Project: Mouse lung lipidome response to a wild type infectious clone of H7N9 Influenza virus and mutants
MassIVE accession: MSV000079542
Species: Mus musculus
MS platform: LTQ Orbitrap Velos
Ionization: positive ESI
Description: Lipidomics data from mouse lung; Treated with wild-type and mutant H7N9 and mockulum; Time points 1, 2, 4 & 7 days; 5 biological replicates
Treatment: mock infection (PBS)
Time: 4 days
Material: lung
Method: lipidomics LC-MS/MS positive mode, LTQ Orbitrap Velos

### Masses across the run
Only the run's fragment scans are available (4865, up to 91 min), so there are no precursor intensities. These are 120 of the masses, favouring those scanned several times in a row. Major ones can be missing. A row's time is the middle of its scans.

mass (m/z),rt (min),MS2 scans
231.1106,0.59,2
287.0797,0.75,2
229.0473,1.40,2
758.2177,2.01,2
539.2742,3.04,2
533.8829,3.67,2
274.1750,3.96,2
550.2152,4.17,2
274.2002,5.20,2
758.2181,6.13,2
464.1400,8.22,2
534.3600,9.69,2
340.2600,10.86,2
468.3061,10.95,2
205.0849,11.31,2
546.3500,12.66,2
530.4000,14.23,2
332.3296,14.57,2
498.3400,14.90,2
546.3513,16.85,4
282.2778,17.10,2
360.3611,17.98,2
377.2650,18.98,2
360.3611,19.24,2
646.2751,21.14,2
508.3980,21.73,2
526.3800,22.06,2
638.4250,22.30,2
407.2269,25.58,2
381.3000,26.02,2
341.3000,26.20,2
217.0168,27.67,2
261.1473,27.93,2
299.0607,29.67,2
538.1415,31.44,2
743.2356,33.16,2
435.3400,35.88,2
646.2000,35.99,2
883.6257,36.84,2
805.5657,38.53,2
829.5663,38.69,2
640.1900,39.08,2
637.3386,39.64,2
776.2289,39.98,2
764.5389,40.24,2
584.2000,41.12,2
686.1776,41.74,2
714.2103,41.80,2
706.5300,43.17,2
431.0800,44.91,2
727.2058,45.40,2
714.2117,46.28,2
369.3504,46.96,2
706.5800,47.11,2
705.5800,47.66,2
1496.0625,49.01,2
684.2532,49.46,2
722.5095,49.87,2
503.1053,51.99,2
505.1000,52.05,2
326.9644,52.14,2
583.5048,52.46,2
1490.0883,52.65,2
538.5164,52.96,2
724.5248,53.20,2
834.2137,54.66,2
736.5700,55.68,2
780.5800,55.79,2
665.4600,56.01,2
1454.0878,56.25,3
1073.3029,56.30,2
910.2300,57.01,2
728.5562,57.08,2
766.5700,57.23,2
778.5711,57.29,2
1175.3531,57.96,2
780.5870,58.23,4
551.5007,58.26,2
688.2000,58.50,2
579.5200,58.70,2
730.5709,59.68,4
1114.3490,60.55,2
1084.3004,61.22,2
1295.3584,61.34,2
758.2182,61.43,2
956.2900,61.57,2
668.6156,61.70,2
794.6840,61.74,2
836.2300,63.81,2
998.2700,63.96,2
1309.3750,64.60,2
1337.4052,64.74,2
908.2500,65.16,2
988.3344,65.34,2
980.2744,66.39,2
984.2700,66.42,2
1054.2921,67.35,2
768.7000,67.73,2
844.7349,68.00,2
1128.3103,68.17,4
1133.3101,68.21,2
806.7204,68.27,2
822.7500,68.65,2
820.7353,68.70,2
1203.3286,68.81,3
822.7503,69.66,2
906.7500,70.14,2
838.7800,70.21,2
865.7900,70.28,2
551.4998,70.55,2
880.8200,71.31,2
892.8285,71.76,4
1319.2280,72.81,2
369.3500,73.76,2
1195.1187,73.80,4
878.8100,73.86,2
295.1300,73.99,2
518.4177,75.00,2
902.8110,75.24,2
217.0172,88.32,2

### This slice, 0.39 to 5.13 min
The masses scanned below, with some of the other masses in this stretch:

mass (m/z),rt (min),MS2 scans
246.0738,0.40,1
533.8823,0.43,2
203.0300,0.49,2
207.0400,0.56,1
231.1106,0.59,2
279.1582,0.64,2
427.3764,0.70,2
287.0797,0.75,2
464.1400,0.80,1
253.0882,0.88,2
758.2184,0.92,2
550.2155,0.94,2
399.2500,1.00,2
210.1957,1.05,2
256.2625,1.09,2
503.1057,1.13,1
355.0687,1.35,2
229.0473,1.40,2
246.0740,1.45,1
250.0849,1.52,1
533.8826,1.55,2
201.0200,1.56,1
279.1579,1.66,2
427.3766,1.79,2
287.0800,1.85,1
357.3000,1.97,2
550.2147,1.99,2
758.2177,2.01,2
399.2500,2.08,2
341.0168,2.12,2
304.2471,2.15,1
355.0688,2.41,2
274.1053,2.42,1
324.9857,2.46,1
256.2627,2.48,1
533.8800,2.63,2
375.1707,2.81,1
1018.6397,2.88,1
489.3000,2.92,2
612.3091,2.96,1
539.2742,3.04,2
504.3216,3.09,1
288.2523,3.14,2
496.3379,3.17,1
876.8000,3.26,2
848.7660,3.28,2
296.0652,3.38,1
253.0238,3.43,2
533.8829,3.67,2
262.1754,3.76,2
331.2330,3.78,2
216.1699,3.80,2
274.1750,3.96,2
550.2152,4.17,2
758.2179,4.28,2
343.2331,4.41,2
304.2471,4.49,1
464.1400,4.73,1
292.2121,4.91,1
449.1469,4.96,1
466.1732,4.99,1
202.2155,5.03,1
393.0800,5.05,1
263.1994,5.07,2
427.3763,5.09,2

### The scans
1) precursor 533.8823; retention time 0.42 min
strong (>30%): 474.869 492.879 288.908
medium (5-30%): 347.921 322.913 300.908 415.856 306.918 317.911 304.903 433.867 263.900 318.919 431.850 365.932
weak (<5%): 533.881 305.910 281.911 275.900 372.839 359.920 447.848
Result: Likely inorganic or metal-containing ion.

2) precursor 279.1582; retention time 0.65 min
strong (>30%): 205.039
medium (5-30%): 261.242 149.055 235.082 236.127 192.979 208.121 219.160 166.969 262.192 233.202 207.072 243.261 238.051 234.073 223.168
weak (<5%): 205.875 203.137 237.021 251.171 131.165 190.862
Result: Ion formula probably C16H23O4+. A better scan would help confirm this. Some main peaks are unassigned, so the spectrum may be mixed.

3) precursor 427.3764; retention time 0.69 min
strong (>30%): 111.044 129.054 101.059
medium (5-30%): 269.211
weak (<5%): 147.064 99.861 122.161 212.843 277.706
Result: Likely formula C26H50O4 ([M+H]+, ion C26H51O4+). Likely class: Fatty Acyls.
Chance of each structure for C26H50O4 [M+H]+: bis(8-methylnonyl) hexanedioate, CC(C)CCCCCCCOC(=O)CCCCC(=O)OCCCCCCCC(C)C: 21%; didecyl hexanedioate, CCCCCCCCCCOC(=O)CCCCC(=O)OCCCCCCCCCC: 8%; bis(5-methyl-2-propan-2-ylhexyl) hexanedioate, CC(C)CCC(COC(=O)CCCCC(=O)OCC(CCC(C)C)C(C)C)C(C)C: 3%; other: 68%
Peak assignments: 101.059: C5H9O2+; 111.044: C6H7O2+; 129.054: C6H9O3+; 147.064: C6H11O4+; 269.211: C16H29O3+ (C10H22O lost)

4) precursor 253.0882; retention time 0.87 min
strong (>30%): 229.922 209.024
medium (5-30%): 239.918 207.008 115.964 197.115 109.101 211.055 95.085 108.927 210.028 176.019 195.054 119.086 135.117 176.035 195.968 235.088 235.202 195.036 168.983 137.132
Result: Fragments with one fitting formula: 109.101 C8H13+, 95.085 C7H11+. No formula scored well. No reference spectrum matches.

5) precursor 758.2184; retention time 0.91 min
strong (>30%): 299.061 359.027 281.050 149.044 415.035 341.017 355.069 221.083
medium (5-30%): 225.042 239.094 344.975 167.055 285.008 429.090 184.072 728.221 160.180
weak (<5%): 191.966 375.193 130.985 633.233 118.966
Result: Fragments with one fitting formula: 160.180 C8H22N3+, 149.044 C5H9O5+. No formula scored well. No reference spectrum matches.

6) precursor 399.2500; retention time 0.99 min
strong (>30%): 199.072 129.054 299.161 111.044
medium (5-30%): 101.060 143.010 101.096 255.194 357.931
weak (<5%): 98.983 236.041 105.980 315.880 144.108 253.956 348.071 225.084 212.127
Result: Tentative: Tri(butoxyethyl)phosphate (C18H39O7P, [M+H]+), CCCCOCCOP(=O)(OCCOCCCC)OCCOCCCC, or a close isomer.
Peak assignments: 98.983: H4O4P+; 101.096: C6H13O+; 143.010: C2H8O5P+; 199.072: C6H16O5P+; 299.161: C12H28O6P+ (C6H12O lost)

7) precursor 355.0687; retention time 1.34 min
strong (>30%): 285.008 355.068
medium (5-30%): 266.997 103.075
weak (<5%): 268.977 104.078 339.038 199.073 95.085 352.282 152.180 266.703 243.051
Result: Likely siloxane background ion.

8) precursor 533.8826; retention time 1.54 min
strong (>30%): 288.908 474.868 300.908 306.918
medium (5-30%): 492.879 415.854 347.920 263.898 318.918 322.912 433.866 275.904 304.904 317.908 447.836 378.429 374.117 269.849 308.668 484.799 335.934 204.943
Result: Likely inorganic or metal-containing ion.

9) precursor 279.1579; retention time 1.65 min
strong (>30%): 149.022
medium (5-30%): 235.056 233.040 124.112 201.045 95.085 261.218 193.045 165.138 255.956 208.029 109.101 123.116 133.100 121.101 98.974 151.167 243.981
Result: Likely formula C16H22O4 ([M+H]+, ion C16H23O4+).

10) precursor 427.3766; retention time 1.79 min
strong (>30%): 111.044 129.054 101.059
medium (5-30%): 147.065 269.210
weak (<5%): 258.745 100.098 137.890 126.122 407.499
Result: Likely formula C26H50O4 ([M+H]+, ion C26H51O4+). Likely class: Fatty Acyls.
Chance of each structure for C26H50O4 [M+H]+: bis(8-methylnonyl) hexanedioate, CC(C)CCCCCCCOC(=O)CCCCC(=O)OCCCCCCCC(C)C: 21%; didecyl hexanedioate, CCCCCCCCCCOC(=O)CCCCC(=O)OCCCCCCCCCC: 8%; bis(5-methyl-2-propan-2-ylhexyl) hexanedioate, CC(C)CCC(COC(=O)CCCCC(=O)OCC(CCC(C)C)C(C)C)C(C)C: 3%; other: 68%
Peak assignments: 101.059: C5H9O2+; 111.044: C6H7O2+; 129.054: C6H9O3+; 147.065: C6H11O4+; 269.210: C16H29O3+ (C10H22O lost)

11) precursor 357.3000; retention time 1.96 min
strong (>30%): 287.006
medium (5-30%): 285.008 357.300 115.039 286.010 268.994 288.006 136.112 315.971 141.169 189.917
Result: Likely formula C21H40O4 ([M+H]+, ion C21H41O4+).

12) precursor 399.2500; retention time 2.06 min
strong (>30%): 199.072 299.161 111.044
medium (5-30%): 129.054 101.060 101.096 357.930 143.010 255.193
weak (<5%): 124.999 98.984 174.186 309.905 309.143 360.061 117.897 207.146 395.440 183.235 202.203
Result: [M+H]+ of C18H39O7P; probably Tri(butoxyethyl)phosphate, CCCCOCCOP(=O)(OCCOCCCC)OCCOCCCC or a near isomer. Likely class: Organic phosphoric acids and derivatives.
Chance of each structure for C18H39O7P [M+H]+: Tri(butoxyethyl)phosphate, CCCCOCCOP(=O)(OCCOCCCC)OCCOCCCC: 44%; other: 56%
Peak assignments: 101.060: C5H9O2+; 101.096: C6H13O+; 111.044: C6H7O2+; 129.054: C6H9O3+; 143.010: C2H8O5P+; 199.072: C6H16O5P+; 299.161: C12H28O6P+ (C6H12O lost)

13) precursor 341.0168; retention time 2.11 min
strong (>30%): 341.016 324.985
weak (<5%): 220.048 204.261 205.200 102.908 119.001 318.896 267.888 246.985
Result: Likely inorganic or metal-containing ion.

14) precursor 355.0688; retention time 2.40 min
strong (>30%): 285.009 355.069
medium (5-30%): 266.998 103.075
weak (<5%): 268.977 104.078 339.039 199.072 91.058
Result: Likely siloxane background ion.

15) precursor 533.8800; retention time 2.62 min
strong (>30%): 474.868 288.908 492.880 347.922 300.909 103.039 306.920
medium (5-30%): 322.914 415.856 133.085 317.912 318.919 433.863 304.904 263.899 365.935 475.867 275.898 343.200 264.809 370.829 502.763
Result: Likely inorganic or metal-containing ion.

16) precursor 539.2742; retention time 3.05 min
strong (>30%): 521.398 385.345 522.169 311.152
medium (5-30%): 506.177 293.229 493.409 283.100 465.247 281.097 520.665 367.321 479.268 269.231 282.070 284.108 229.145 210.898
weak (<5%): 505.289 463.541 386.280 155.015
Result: Ion formula probably C28H44O8P+. Another ion of the same compound would help confirm this. Some main peaks are unassigned, so the spectrum may be mixed.

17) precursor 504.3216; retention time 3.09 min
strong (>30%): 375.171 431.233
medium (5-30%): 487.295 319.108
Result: Ion formula probably C29H47NO4P+.
Chance of each structure for C29H43O4P [M+NH4]+: CC(C)(C)c1cc2c(c(C(C)(C)C)c1)OP(=O)(O)Oc1c(cc(C(C)(C)C)cc1C(C)(C)C)C2: 29%; other: 71%
Peak assignments: 319.108: C17H20O4P+ (C12H27N lost); 375.171: C21H28O4P+ (C8H19N lost); 431.233: C25H36O4P+ (C4H11N lost); 487.295: C29H44O4P+ (NH3 lost)

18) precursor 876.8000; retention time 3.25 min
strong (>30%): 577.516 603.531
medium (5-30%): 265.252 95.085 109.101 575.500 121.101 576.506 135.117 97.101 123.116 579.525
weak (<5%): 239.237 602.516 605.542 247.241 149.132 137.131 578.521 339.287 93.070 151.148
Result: Level 3: TG 52:2 | C55H102O6 | [M+NH4]+.
Peak assignments: 95.085: C7H11+; 97.101: C7H13+; 109.101: C8H13+; 121.101: C9H13+; 123.116: C9H15+; 135.117: C10H15+; 149.132: C11H17+; 239.237: C16H31O+; 247.241: C18H31+; 265.252: C18H33O+; 575.500: C37H67O4+; 577.516: C37H69O4+; 603.531: C39H71O4+

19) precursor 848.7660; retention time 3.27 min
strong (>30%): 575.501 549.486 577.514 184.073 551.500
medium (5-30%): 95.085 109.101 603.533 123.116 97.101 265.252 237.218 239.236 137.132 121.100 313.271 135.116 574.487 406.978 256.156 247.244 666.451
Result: Lipid: TG 50:2 (C53H98O6, [M+NH4]+).
Peak assignments: 95.085: C7H11+; 97.101: C7H13+; 109.101: C8H13+; 123.116: C9H15+; 135.116: C10H15+; 137.132: C10H17+; 239.236: C16H31O+; 265.252: C18H33O+; 549.486: C35H65O4+; 551.500: C35H67O4+; 575.501: C37H67O4+; 603.533: C39H71O4+

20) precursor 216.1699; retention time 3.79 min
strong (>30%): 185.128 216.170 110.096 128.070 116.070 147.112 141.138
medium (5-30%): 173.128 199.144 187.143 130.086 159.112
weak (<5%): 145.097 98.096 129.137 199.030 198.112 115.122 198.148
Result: Likely formula C10H21N3O2 ([M+H]+, ion C10H22N3O2+). Likely class: Carboxylic acids and derivatives.
Peak assignments: 110.096: C7H12N+ (C3H10N2O2 lost); 116.070: C5H10NO2+ (C5H12N2 lost); 128.070: C6H10NO2+ (C4H12N2 lost); 130.086: C6H12NO2+ (C4H10N2 lost); 141.138: C8H17N2+ (C2H5NO2 lost); 145.097: C6H13N2O2+ (C4H9N lost); 147.112: C6H15N2O2+ (C4H7N lost); 159.112: C7H15N2O2+ (C3H7N lost); 173.128: C8H17N2O2+ (C2H5N lost); 185.128: C9H17N2O2+ (CH5N lost); 187.143: C9H19N2O2+ (CH3N lost); 199.144: C10H19N2O2+ (NH3 lost); 216.170: C10H22N3O2+ precursor

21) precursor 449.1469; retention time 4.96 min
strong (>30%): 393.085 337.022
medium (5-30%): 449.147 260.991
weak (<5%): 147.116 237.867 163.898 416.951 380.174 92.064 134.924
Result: Ion formula probably C19H31O8P2+. A better scan would help confirm this.
Chance of each structure for C19H30O8P2 [M+H]+: CC(C)(C)c1ccc(OP2(=O)OCC3(COP(=O)(O)OC3)CO2)c(C(C)(C)C)c1: 32%; other: 68%
Peak assignments: 260.991: C5H11O8P2+ (C14H20 lost); 337.022: C11H15O8P2+ (C8H16 lost); 393.085: C15H23O8P2+ (C4H8 lost); 449.147: C19H31O8P2+ precursor

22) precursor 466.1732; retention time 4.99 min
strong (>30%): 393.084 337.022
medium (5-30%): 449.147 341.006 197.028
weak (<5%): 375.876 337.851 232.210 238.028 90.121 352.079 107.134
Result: Ion formula probably C19H34NO8P2+. Another ion of the same compound would help confirm this.
Peak assignments: 337.022: C11H15O8P2+ (C8H19N lost); 393.084: C15H23O8P2+ (C4H11N lost); 449.147: C19H31O8P2+ (NH3 lost)

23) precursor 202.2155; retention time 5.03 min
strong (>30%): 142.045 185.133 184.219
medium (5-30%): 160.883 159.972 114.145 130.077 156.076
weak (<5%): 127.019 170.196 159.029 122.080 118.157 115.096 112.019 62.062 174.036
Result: Ion formula probably C12H28NO+. Some main peaks are unassigned, so the spectrum may be mixed.

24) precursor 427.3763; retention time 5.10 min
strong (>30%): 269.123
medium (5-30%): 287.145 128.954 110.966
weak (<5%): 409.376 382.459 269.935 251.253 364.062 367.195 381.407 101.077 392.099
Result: Ion formula C26H51O4+; adduct and structure open. A better scan would help confirm this. Some main peaks are unassigned, so the spectrum may be mixed.

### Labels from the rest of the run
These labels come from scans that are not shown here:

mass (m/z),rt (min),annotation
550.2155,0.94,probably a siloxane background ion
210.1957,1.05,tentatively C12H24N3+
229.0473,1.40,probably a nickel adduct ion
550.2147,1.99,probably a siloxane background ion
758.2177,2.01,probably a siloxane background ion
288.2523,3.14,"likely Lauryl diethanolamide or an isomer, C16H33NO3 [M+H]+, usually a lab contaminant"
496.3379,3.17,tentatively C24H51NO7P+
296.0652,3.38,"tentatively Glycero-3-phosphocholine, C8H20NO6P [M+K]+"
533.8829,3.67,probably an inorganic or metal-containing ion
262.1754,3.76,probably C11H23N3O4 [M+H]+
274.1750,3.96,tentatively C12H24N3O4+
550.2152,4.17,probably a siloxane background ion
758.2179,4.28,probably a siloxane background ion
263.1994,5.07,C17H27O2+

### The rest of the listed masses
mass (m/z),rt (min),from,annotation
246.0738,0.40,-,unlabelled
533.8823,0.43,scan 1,probably an inorganic or metal-containing ion
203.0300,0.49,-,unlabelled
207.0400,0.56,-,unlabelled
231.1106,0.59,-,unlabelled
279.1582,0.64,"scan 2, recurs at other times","tentatively C16H23O4+ (the spectrum may be mixed) (perhaps background, or a peak's tail)"
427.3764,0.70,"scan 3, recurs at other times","probably C26H50O4 [M+H]+ (perhaps background, or a peak's tail)"
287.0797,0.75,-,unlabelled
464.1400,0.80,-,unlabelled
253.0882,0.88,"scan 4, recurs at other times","unlabelled (perhaps background, or a peak's tail)"
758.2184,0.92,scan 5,unlabelled
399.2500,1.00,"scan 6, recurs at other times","tentatively Tri(butoxyethyl)phosphate or an isomer, C18H39O7P [M+H]+, usually a lab contaminant (perhaps background, or a peak's tail)"
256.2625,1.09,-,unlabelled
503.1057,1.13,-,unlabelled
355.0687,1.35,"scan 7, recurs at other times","probably a siloxane background ion (perhaps background, or a peak's tail)"
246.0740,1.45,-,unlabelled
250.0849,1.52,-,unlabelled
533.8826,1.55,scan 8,probably an inorganic or metal-containing ion
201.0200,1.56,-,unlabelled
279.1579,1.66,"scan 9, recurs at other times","probably C16H22O4 [M+H]+ (perhaps background, or a peak's tail)"
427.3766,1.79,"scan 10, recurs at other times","probably C26H50O4 [M+H]+ (perhaps background, or a peak's tail)"
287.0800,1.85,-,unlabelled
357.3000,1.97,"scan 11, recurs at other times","probably C21H40O4 [M+H]+ (perhaps background, or a peak's tail)"
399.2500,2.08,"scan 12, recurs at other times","likely Tri(butoxyethyl)phosphate or an isomer, C18H39O7P [M+H]+, usually a lab contaminant (perhaps background, or a peak's tail)"
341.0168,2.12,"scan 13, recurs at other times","probably an inorganic or metal-containing ion (perhaps background, or a peak's tail)"
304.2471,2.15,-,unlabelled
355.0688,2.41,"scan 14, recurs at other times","probably a siloxane background ion (perhaps background, or a peak's tail)"
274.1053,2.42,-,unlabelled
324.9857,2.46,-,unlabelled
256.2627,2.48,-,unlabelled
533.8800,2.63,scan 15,probably an inorganic or metal-containing ion
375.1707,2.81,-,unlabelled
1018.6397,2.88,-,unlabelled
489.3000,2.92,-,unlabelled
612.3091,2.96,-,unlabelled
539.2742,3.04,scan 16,tentatively C28H44O8P+ (the spectrum may be mixed)
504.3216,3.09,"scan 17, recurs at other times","tentatively C29H47NO4P+ (perhaps background, or a peak's tail)"
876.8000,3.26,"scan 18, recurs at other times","TG 52:2, C55H102O6 [M+NH4]+ (perhaps background, or a peak's tail)"
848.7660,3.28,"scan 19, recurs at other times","TG 50:2, C53H98O6 [M+NH4]+ (perhaps background, or a peak's tail)"
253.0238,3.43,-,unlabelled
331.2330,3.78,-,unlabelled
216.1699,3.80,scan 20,probably C10H21N3O2 [M+H]+
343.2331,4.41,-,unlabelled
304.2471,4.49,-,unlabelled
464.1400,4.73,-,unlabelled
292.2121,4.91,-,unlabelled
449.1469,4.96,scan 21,tentatively C19H31O8P2+
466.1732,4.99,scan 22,tentatively C19H34NO8P2+
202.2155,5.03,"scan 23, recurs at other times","tentatively C12H28NO+ (the spectrum may be mixed) (perhaps background, or a peak's tail)"
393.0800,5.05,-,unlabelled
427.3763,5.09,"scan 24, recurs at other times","probably C26H51O4+ (the spectrum may be mixed) (perhaps background, or a peak's tail)"